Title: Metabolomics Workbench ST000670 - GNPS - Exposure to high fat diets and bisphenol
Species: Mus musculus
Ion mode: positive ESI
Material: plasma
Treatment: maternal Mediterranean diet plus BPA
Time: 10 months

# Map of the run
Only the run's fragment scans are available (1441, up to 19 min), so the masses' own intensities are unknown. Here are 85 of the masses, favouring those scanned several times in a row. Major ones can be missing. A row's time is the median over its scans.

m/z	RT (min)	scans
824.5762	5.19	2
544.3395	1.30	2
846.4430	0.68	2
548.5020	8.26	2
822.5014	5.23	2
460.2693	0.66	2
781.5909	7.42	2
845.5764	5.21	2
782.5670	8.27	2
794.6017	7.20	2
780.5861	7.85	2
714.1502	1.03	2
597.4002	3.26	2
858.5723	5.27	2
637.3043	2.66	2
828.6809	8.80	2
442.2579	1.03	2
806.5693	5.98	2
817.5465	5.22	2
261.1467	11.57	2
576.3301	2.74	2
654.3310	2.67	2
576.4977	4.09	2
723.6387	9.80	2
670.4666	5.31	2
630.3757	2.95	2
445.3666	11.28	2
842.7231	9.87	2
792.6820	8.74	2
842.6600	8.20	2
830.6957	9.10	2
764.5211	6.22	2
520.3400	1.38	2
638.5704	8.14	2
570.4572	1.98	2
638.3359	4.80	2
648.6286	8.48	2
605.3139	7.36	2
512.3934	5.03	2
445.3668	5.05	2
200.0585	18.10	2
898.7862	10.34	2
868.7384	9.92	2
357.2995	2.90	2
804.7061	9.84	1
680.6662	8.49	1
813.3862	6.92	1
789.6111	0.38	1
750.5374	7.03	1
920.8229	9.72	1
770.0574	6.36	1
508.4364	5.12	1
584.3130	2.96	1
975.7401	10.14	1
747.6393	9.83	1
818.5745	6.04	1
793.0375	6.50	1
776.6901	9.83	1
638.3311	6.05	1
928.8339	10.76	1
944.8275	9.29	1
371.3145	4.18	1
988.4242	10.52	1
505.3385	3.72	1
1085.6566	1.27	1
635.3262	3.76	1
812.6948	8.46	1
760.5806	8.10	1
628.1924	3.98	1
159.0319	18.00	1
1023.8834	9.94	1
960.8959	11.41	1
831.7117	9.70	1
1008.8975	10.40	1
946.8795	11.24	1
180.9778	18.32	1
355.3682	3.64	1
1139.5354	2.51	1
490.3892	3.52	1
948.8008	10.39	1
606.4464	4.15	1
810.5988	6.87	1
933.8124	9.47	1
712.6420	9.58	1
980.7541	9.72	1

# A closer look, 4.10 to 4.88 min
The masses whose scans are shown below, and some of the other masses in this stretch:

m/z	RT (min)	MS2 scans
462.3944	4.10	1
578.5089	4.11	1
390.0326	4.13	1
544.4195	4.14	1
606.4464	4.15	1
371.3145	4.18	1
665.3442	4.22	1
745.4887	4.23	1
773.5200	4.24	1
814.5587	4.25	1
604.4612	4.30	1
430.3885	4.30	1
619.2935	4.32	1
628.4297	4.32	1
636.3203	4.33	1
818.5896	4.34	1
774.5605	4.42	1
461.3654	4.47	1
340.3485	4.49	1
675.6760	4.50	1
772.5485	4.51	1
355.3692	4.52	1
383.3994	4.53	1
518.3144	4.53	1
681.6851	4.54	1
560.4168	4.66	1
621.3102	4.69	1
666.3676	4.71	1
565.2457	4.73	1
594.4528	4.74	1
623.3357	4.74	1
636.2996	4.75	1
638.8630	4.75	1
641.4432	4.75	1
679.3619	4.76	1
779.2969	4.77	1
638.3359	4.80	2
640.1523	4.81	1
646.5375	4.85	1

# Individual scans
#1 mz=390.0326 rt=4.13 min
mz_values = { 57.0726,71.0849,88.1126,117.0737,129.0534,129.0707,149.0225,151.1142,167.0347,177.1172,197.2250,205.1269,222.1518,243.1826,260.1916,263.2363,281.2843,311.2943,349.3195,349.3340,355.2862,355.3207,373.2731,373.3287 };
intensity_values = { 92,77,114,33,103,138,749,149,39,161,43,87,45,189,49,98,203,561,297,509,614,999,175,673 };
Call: Low-mass fragments fit 129.0707 C10H9+, 88.1126 C5H14N+, 71.0849 C5H11+.

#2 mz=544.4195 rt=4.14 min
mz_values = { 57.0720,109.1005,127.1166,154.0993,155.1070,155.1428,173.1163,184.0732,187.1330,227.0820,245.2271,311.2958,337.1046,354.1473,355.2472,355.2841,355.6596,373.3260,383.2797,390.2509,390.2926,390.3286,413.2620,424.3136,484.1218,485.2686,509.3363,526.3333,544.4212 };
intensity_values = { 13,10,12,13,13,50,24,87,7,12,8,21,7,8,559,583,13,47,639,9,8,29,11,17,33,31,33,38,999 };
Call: Best ion formula, uncertain: C30H58NO7+.
Fragment ions: 544.4212 precursor | 383.2797 C22H39O5+ | 355.2841 C21H39O4+ | 355.2472 C20H35O5+ | 155.1428 C10H19O+

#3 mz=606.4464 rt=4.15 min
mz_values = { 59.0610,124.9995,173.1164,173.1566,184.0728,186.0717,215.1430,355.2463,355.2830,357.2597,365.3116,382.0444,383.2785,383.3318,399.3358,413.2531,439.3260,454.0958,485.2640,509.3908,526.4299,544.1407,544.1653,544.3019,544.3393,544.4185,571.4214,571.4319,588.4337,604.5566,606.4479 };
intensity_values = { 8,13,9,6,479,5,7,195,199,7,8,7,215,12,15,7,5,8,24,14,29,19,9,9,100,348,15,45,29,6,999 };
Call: Best ion formula, uncertain: C32H65NO7P+.

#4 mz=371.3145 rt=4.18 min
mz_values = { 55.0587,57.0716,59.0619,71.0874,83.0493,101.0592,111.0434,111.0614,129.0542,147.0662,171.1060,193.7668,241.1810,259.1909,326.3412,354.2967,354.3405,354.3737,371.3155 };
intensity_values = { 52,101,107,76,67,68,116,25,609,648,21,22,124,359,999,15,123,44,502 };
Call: C22H43O4+; most likely C22H42O4 as [M+H]+. No structure assigned. Confidence 1.00.
Fragment ions: 371.3155 precursor | 259.1909 C14H27O4+ | 241.1810 C14H25O3+ | 147.0662 C6H11O4+ | 129.0542 C6H9O3+ | 111.0434 C6H7O2+ | 101.0592 C5H9O2+ | 83.0493 C5H7O+

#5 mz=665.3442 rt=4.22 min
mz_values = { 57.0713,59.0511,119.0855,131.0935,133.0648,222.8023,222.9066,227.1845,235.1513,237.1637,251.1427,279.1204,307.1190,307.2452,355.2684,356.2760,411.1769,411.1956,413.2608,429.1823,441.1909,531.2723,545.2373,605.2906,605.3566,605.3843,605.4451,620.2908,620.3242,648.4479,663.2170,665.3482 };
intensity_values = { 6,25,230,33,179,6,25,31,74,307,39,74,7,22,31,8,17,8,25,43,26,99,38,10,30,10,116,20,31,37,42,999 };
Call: Neutral losses: CH3NO to 620.3242. Low-mass fragments fit 119.0855 C9H11+.

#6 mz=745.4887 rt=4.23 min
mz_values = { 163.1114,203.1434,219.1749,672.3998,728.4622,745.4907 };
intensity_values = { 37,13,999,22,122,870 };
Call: [M+NH4]+ of C44H61N3O6; best candidate, uncertain: CC(C)(C)c1cc(Cn2c(=O)n(Cc3cc(C(C)(C)C)c(O)c(C(C)(C)C)c3)c(=O)n(Cc3cc(C(C)(C)C)c(O)c(C(C)(C)C)c3)c2=O)ccc1O. Confidence 0.67.
Possible structures for C44H61N3O6 [M+NH4]+ (probability): CC(C)(C)c1cc(Cn2c(=O)n(Cc3cc(C(C)(C)C)c(O)c(C(C)(C)C)c3)c(=O)n(Cc3cc(C(C)(C)C)c(O)c(C(C)(C)C)c3)c2=O)ccc1O (0.67) | other (0.33)
Fragment ions: 745.4907 precursor | 728.4622 C44H62N3O6+ | 219.1749 C15H23O+

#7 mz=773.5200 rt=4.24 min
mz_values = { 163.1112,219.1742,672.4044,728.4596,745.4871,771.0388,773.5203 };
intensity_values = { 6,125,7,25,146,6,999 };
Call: Neutral losses: C2H4 to 745.4871, C2H7N to 728.4596.

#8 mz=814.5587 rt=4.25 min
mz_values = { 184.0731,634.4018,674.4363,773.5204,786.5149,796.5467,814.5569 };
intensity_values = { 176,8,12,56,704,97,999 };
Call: Best ion formula, uncertain: C44H81NO10P+.

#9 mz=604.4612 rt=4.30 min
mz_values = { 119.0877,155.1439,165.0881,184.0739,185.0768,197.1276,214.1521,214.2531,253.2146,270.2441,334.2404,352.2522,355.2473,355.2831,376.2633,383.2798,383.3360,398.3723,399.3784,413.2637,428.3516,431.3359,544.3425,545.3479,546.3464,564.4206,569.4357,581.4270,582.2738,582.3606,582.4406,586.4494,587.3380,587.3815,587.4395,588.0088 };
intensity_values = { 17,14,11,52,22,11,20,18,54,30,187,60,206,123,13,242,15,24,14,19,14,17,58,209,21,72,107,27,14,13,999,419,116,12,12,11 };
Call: Best ion formula, uncertain: C33H66NO6S+.

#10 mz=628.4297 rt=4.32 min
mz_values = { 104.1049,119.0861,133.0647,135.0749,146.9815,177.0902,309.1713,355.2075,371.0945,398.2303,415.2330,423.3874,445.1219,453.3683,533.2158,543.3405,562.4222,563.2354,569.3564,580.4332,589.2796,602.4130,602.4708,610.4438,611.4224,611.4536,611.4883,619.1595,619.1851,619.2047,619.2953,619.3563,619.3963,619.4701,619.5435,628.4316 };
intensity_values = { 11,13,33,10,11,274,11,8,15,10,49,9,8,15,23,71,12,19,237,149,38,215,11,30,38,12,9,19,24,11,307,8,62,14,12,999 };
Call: Best ion formula, uncertain: C32H64NNaO7P+. Confidence 0.56.
Fragment ions: 628.4316 precursor | 602.4130 C30H62NNaO7P+ | 580.4332 C30H63NO7P+ | 569.3564 C29H55NaO7P+ | 543.3405 C27H53NaO7P+ | 177.0902 C11H13O2+ | 133.0647 C9H9O+ | 119.0861 C9H11+

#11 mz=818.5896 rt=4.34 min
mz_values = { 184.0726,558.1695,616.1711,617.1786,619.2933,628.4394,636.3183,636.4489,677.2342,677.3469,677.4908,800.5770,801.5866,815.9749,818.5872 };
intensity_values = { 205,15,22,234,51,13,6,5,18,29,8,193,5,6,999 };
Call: Best ion formula, uncertain: C44H85NO10P+. This scan alone may not settle the call. Confidence 0.81.
Fragment ions: 818.5872 precursor | 800.5770 C44H83NO9P+ | 184.0726 C5H15NO4P+

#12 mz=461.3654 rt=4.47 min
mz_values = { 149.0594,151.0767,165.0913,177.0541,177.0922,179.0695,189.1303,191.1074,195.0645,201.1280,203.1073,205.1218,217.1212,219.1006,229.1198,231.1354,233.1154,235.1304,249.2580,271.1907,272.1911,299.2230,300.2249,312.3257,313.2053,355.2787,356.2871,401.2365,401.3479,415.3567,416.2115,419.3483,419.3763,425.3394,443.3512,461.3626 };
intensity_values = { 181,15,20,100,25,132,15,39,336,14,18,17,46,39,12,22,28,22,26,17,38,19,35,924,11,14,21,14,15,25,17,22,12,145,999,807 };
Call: C29H49O4+; most likely C29H48O4 as [M+H]+. No structure assigned. Confidence 0.85.
Possible structures for C29H48O4 [M+H]+ (probability): Cc1c(C)c2c(c(C(=O)O)c1O)CCC(C)(CCCC(C)CCCC(C)CCCC(C)C)O2 (0.18) | Cc1c(O)c(C)c(C(=O)O)c2c1CCC(C)(CCCC(C)CCCC(C)CCCC(C)C)O2 (0.13) | Cc1c(O)c(C(=O)O)c(C)c2c1CCC(C)(CCCC(C)CCCC(C)CCCC(C)C)O2 (in silico) (0.03) | other (0.66)
Fragment ions: 461.3626 precursor | 443.3512 C29H47O3+ | 425.3394 C29H45O2+ | 217.1212 C14H17O2+ | 195.0645 C10H11O4+ | 179.0695 C10H11O3+ | 177.0541 C10H9O3+ | 149.0594 C9H9O2+

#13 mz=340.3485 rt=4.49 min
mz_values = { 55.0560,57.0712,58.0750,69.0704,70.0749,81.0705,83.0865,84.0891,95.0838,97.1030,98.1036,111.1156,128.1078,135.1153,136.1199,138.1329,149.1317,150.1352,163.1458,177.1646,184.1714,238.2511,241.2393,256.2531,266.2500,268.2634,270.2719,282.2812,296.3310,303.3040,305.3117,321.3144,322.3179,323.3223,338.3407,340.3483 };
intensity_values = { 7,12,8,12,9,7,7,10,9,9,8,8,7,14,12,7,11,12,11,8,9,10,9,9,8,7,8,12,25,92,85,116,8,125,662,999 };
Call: Best ion formula, uncertain: C22H44NO+. The selected precursor is its M+2 isotope peak. Confidence 0.70.

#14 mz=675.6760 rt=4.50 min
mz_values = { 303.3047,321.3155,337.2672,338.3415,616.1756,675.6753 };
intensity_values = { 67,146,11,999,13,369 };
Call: The ion is C44H87N2O2+. Confidence 0.98.
Fragment ions: 675.6753 precursor | 338.3415 C22H44NO+ | 321.3155 C22H41O+ | 303.3047 C22H39+

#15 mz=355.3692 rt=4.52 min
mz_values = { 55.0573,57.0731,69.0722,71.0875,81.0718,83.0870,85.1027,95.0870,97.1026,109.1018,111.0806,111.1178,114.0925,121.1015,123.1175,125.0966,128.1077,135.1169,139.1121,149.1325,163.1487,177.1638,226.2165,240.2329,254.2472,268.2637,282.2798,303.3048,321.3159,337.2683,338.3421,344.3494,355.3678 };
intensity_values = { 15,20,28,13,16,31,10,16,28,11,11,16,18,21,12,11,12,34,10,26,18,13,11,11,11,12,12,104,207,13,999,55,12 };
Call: Best ion formula, uncertain: C22H47N2O+. Confidence 0.81.
Fragment ions: 355.3678 precursor | 338.3421 C22H44NO+

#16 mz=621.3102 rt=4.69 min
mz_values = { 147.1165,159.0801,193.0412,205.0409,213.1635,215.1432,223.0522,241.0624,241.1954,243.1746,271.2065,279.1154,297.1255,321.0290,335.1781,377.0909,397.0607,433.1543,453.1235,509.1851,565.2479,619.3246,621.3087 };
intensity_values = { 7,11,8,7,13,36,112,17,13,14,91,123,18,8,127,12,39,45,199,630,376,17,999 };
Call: C33H51O7P2+; most likely C33H50O7P2 as [M+H]+. No structure assigned. Confidence 0.95.
Fragment ions: 621.3087 precursor | 565.2479 C29H43O7P2+ | 509.1851 C25H35O7P2+ | 453.1235 C21H27O7P2+ | 433.1543 C19H31O7P2+ | 397.0607 C17H19O7P2+ | 271.2065 C19H27O+ | 223.0522 C11H12O3P+ | 215.1432 C15H19O+

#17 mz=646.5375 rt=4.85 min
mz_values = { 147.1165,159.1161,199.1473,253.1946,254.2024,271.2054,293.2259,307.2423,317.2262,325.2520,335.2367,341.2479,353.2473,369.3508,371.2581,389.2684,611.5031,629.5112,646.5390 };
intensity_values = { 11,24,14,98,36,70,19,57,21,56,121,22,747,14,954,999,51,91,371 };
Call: Best ion formula, uncertain: C40H72NO5+. Confidence 0.65.
Fragment ions: 646.5390 precursor | 629.5112 C40H69O5+ | 611.5031 C40H67O4+ | 389.2684 C24H37O4+ | 353.2473 C24H33O2+ | 335.2367 C24H31O+ | 325.2520 C23H33O+ | 307.2423 C23H31+ | 271.2054 C19H27O+ | 253.1946 C19H25+

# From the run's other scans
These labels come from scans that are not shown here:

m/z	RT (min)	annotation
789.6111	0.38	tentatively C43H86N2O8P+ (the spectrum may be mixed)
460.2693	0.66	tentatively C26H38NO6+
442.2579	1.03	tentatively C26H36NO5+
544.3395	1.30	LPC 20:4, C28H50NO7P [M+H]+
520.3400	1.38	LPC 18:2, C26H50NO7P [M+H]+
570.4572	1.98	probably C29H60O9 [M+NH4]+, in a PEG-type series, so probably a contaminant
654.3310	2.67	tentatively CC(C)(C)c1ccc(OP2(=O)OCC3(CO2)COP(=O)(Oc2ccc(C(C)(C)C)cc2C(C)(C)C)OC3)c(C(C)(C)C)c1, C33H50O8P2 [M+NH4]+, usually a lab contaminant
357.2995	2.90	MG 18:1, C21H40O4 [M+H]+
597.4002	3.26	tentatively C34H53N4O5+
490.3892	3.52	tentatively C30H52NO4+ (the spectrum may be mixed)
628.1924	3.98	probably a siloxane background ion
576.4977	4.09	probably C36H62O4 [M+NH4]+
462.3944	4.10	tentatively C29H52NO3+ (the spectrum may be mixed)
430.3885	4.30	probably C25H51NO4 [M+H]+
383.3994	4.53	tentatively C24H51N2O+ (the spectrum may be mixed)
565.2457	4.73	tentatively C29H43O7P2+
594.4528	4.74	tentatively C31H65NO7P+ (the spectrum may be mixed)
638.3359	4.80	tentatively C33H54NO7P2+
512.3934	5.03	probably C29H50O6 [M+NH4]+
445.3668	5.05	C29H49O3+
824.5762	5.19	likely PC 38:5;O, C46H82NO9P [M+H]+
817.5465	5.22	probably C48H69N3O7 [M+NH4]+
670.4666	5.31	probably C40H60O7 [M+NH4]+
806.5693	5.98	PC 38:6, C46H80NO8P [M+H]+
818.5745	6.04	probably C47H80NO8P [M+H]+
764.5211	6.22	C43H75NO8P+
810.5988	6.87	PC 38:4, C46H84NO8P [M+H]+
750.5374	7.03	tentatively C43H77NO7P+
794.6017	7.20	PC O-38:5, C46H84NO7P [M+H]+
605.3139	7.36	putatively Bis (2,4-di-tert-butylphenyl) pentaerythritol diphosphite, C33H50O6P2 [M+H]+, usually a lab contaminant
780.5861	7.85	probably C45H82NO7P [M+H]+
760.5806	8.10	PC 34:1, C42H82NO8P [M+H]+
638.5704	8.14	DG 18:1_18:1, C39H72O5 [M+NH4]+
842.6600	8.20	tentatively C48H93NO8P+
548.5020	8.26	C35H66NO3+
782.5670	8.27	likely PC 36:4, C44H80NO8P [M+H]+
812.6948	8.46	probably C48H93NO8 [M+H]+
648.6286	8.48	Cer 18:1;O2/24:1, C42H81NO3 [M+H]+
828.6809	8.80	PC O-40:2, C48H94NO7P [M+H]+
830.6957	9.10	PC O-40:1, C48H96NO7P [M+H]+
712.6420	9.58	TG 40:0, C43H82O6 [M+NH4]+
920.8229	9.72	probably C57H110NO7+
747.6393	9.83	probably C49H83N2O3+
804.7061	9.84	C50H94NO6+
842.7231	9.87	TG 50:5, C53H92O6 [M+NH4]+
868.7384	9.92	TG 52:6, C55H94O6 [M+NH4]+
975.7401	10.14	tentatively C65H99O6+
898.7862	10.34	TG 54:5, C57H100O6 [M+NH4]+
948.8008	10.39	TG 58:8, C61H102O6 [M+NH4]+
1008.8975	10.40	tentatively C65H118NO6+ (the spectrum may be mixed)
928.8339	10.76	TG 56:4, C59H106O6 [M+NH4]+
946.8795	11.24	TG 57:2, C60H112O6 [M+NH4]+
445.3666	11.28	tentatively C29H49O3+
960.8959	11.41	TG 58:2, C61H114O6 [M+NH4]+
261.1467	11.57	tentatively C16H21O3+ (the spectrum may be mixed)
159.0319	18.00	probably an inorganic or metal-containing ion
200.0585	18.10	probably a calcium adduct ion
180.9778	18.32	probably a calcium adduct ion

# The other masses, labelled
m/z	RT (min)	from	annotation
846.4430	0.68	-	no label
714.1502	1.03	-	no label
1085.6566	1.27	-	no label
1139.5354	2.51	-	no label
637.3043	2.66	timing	probably [M+H]+ of the molecule that gives 654.3310 (C33H50O8P2), usually a lab contaminant
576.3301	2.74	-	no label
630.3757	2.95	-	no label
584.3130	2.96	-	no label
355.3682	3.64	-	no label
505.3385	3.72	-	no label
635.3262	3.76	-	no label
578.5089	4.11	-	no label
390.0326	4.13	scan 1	no label
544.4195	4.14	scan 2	tentatively C30H58NO7+
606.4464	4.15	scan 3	tentatively C32H65NO7P+
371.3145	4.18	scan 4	probably C22H42O4 [M+H]+
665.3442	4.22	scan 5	no label
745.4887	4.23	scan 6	tentatively CC(C)(C)c1cc(Cn2c(=O)n(Cc3cc(C(C)(C)C)c(O)c(C(C)(C)C)c3)c(=O)n(Cc3cc(C(C)(C)C)c(O)c(C(C)(C)C)c3)c2=O)ccc1O, C44H61N3O6 [M+NH4]+, usually a lab contaminant
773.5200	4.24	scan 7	no label
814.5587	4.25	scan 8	tentatively C44H81NO10P+
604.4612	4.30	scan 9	tentatively C33H66NO6S+
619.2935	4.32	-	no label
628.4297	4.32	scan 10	tentatively C32H64NNaO7P+
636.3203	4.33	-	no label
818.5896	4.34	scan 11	tentatively C44H85NO10P+
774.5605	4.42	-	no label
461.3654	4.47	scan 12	probably C29H48O4 [M+H]+
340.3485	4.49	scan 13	perhaps an isotope peak of C22H44NO+
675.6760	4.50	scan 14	C44H87N2O2+
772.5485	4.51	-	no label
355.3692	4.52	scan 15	tentatively C22H47N2O+
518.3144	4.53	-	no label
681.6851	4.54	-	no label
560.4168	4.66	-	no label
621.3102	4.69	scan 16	probably C33H50O7P2 [M+H]+
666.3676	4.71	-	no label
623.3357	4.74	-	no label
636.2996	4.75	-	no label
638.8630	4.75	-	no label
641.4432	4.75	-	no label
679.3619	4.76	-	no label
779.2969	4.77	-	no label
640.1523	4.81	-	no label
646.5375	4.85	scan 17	tentatively C40H72NO5+
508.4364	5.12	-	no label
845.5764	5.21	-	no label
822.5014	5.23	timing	probably [M+Na]+ of the molecule that gives 817.5465 (C48H69N3O7)
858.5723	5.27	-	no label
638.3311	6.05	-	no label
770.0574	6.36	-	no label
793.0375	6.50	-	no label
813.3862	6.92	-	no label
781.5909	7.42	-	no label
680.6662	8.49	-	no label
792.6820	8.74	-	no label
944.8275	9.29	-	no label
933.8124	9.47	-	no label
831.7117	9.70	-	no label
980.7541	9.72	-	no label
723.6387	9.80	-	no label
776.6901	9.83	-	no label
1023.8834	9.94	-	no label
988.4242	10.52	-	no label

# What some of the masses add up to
- At 2.67 min, 2 masses probably come from one molecule, tentatively CC(C)(C)c1ccc(OP2(=O)OCC3(CO2)COP(=O)(Oc2ccc(C(C)(C)C)cc2C(C)(C)C)OC3)c(C(C)(C)C)c1 (C33H50O8P2), usually a lab contaminant: 654.3310 [M+NH4]+ and 637.3043 [M+H]+.
- At 5.22 min, 2 masses probably come from one molecule, C48H69N3O7: 817.5465 [M+NH4]+ and 822.5014 [M+Na]+.